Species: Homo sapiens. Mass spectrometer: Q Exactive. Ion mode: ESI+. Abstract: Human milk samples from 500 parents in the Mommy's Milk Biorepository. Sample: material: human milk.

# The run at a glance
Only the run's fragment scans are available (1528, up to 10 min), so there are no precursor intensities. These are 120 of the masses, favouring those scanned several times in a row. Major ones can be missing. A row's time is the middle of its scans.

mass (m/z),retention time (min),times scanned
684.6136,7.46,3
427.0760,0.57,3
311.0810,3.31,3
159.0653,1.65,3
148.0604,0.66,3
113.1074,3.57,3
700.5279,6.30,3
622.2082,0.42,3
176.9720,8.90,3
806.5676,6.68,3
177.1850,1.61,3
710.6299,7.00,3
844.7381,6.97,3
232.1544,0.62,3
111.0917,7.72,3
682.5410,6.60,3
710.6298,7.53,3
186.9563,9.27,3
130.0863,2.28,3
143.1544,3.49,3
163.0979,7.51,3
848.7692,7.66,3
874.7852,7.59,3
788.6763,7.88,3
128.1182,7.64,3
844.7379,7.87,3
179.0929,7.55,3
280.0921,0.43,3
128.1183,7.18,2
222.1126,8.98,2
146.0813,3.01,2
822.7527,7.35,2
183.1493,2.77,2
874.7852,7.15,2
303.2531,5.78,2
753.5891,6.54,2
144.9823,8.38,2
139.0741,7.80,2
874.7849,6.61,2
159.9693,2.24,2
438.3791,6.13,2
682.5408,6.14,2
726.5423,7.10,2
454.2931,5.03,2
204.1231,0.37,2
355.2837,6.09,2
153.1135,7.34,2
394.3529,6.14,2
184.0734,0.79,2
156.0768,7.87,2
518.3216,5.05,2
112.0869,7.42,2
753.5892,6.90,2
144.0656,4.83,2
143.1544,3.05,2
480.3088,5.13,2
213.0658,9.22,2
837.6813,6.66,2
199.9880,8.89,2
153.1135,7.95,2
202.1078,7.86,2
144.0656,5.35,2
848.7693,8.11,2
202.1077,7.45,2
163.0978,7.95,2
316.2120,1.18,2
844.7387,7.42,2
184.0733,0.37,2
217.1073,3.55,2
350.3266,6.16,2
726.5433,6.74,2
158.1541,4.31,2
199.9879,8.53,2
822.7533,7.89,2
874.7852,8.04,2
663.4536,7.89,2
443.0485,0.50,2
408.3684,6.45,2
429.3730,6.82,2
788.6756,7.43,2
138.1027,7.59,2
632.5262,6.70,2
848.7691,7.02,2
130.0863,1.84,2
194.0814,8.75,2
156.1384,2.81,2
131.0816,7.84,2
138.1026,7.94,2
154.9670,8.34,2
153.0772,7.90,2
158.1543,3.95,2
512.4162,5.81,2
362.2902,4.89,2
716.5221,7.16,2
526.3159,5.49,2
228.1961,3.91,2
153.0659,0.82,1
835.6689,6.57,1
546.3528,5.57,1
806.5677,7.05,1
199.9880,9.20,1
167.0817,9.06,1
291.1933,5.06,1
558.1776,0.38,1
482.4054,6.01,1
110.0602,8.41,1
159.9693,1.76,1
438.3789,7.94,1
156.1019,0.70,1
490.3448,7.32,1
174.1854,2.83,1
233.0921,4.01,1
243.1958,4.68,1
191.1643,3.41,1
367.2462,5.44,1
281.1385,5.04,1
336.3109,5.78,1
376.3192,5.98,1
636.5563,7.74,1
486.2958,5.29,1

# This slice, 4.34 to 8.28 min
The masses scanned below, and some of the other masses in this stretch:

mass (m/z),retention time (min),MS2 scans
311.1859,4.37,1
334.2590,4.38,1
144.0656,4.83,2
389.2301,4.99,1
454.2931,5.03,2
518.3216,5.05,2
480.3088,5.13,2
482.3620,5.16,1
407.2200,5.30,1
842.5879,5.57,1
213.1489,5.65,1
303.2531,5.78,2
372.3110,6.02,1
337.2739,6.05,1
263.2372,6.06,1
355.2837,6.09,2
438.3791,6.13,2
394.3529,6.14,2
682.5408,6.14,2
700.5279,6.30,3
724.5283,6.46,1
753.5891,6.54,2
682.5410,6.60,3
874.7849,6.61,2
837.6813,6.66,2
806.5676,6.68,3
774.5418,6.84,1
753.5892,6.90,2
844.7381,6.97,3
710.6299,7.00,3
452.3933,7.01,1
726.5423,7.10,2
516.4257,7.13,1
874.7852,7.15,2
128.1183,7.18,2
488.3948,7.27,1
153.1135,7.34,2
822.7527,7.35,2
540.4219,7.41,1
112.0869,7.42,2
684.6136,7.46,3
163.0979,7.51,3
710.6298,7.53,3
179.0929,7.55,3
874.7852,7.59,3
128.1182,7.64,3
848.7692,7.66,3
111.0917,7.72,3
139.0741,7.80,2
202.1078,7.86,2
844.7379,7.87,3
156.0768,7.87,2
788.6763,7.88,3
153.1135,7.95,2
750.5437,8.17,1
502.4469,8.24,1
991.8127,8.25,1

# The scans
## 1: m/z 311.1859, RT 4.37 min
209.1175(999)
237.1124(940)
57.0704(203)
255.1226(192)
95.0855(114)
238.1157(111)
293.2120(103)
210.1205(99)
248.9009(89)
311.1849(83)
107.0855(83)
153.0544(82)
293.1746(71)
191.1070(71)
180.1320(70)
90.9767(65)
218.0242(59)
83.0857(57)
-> Mass differences fit C4H8 to 255.1226. C17H27O5+; most likely C17H26O5 as [M+H]+. No structure assigned. Estimated probability 0.79.

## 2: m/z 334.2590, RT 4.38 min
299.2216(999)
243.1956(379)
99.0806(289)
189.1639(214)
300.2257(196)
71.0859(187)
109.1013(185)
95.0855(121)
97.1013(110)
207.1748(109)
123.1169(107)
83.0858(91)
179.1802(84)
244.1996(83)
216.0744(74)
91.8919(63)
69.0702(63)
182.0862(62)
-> Mass differences fit H2O + NH3 to 299.2216, C3H9NO2 to 243.1956. C17H36NO5+; most likely C17H32O5 as [M+NH4]+. No structure assigned. Estimated probability 0.99.

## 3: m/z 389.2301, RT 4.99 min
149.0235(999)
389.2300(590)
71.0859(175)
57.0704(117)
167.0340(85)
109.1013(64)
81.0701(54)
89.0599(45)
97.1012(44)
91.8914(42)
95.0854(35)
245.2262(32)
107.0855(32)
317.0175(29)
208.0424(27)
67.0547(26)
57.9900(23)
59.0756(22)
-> Small ions: 109.1013 C8H13+, 81.0701 C6H9+, 71.0859 C5H11+. Tentative formulas, best first: C21H34NaO5+, score 0.18.

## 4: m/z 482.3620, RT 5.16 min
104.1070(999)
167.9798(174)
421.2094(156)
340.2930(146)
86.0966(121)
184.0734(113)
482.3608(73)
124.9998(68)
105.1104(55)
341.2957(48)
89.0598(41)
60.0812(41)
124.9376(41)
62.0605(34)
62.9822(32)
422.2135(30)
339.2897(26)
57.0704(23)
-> Tentative: LPC O-16:0 (C24H52NO6P, [M+H]+).

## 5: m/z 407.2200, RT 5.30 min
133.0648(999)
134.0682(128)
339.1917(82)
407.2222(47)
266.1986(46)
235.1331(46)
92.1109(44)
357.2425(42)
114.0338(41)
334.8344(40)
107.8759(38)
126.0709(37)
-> Ion formula probably C21H36KO5+.

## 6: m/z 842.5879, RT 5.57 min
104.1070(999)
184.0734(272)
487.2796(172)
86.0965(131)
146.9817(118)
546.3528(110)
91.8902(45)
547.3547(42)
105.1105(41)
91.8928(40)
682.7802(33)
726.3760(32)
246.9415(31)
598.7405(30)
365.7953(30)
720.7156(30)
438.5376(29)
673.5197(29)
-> Small ions: 104.1070 C5H14NO+, 86.0965 C5H12N+. Possible markers: 104.1070 (choline).

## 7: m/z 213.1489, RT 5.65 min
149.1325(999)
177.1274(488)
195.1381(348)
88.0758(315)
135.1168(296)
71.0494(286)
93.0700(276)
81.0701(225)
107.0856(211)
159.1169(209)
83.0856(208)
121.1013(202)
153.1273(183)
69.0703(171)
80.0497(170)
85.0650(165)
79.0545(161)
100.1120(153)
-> C12H21O3+; most likely C12H20O3 as [M+H]+. No structure assigned. Estimated probability 0.91.

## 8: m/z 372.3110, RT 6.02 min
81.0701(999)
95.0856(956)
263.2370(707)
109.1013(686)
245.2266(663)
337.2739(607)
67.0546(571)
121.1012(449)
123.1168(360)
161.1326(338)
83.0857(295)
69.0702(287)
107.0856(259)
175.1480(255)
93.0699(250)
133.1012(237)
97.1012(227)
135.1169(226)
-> MG 18:2, C21H38O4, [M+NH4]+ (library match).

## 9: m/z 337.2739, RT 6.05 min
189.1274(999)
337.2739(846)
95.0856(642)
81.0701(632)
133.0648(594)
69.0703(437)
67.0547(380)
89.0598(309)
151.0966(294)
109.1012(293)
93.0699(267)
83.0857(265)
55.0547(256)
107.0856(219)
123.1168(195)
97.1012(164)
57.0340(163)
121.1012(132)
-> Appears at about the same time as scan 8, and together they fit one molecule, C21H38O4, as [M+NH4]+ there and [M+H-H2O]+ here. That would make the ion C21H37O3+.

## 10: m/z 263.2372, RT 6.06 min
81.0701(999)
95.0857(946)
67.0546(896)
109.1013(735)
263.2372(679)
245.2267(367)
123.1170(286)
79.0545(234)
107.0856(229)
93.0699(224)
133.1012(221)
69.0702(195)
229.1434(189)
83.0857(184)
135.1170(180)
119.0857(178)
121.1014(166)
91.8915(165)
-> Ion formula C18H31O+; adduct and structure open. Estimated probability 1.00. Class: Fatty Acyls.

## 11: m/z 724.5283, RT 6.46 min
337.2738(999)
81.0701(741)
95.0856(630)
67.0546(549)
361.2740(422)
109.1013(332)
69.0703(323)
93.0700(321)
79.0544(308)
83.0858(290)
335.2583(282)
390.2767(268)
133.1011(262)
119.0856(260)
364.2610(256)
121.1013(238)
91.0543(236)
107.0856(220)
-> Likely the lipid PE O-36:5 (C41H74NO7P, [M+H]+). Estimated probability 0.82.

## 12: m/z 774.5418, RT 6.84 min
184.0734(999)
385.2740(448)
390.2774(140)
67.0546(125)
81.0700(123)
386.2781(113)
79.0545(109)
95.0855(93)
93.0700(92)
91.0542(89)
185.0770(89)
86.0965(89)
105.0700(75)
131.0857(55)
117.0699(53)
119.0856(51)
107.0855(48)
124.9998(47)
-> Ion formula C45H77NO7P+; adduct and structure open. Estimated probability 0.99.

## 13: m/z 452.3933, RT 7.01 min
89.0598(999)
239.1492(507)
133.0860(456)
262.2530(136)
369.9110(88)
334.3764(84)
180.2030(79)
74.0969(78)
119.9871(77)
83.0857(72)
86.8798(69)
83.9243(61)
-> C24H54NO6+; most likely C24H50O6 as [M+NH4]+. No structure assigned. Estimated probability 0.94.

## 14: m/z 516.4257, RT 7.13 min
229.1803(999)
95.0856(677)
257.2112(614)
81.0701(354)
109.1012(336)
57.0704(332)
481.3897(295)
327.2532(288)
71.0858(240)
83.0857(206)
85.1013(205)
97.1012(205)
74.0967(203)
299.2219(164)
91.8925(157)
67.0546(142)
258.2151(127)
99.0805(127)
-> Ion formula C29H58NO6+; adduct and structure open. Estimated probability 0.98.

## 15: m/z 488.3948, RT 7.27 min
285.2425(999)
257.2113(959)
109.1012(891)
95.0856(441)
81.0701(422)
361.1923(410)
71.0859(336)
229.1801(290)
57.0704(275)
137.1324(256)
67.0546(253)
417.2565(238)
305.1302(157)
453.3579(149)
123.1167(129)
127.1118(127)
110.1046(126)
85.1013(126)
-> Ion formula C27H54NO6+; adduct and structure open. Possibly formed in the source. Estimated probability 0.98.

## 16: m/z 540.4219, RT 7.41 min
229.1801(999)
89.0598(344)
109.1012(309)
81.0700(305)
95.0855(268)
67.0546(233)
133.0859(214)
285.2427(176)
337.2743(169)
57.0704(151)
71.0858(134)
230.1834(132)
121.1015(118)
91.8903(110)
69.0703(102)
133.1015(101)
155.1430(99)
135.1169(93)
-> Small ions: 109.1012 C8H13+, 95.0855 C7H11+, 89.0598 C4H9O2+, 81.0700 C6H9+, 67.0546 C5H7+. Possible markers: 89.0598 (polyethylene glycol unit).

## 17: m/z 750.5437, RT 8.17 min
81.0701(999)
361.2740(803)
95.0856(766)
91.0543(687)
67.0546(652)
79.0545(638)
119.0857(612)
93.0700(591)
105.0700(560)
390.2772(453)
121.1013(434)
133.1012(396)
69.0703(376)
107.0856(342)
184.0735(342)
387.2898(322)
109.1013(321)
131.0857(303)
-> Ion formula C43H77NO7P+; adduct and structure open. Estimated probability 0.96.

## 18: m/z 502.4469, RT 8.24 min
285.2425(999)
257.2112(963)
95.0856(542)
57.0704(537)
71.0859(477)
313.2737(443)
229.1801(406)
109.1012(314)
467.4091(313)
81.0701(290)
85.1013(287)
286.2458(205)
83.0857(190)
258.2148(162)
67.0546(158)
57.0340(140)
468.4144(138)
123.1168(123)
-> Level 3: DG 26:0 | C29H56O5 | [M+NH4]+.

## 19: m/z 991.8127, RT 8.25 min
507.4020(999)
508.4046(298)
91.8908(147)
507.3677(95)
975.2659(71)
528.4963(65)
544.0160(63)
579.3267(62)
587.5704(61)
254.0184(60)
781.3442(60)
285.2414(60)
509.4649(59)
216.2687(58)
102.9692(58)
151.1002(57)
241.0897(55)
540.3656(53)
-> Elutes with scan 18, and the two masses fit one molecule, C29H56O5, as [M+NH4]+ there and [2M+Na]+ here. The ion is then C58H112NaO10+.

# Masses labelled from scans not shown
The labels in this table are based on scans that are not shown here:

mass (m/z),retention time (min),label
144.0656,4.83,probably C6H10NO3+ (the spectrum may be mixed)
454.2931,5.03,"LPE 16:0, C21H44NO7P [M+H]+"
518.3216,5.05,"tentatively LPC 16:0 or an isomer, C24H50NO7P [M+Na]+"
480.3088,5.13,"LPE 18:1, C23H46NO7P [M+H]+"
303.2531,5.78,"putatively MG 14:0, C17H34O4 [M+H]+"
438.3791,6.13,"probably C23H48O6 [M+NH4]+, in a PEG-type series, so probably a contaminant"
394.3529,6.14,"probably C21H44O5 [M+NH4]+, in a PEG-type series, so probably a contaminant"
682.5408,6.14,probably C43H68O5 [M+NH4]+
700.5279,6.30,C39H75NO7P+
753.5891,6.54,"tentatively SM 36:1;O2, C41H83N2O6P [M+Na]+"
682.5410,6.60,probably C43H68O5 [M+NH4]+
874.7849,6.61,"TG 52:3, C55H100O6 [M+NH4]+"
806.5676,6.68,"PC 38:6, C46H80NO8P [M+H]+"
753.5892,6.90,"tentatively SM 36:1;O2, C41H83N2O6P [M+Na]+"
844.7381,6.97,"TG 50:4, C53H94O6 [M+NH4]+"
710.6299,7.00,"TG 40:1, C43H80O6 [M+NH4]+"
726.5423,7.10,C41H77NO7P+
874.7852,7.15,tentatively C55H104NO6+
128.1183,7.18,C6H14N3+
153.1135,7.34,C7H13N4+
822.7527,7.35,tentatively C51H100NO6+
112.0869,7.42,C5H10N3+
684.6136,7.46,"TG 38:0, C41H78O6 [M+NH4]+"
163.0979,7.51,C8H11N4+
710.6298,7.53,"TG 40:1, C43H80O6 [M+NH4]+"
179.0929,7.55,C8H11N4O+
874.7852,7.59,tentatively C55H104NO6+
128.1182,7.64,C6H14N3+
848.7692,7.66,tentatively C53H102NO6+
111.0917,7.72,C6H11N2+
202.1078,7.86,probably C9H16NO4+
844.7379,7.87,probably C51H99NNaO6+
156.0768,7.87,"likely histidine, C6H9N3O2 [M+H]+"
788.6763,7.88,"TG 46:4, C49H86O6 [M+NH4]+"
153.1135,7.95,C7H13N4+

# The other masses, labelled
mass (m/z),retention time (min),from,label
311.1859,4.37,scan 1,probably C17H26O5 [M+H]+
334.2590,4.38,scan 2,probably C17H32O5 [M+NH4]+
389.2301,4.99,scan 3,unknown
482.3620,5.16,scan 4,"tentatively LPC O-16:0 or an isomer, C24H52NO6P [M+H]+"
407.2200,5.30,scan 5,tentatively C21H36KO5+
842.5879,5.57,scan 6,unknown
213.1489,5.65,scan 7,probably C12H20O3 [M+H]+
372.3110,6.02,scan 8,"putatively MG 18:2, C21H38O4 [M+NH4]+"
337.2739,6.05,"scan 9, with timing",probably [M+H-H2O]+ of the molecule that gives 372.3110 (putatively MG 18:2)
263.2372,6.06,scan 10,C18H31O+
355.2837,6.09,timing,probably [M+H]+ of the molecule that gives 372.3110 (putatively MG 18:2)
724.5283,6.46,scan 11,"likely PE O-36:5, C41H74NO7P [M+H]+"
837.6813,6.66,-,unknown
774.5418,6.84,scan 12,C45H77NO7P+
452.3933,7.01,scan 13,probably C24H50O6 [M+NH4]+
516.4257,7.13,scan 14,C29H58NO6+
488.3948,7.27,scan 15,C27H54NO6+
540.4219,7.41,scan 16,unknown
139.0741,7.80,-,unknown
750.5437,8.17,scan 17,C43H77NO7P+
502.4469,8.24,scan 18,"DG 26:0, C29H56O5 [M+NH4]+"
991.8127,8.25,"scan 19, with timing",probably [2M+Na]+ of the molecule that gives 502.4469 (DG 26:0)

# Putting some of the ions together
- At 6.02 min, 3 masses probably come from one molecule, putatively MG 18:2 (C21H38O4): 372.3110 [M+NH4]+, 355.2837 [M+H]+ and 337.2739 [M+H-H2O]+.
- At 8.24 min, 2 masses probably come from one molecule, DG 26:0 (C29H56O5): 502.4469 [M+NH4]+ and 991.8127 [2M+Na]+.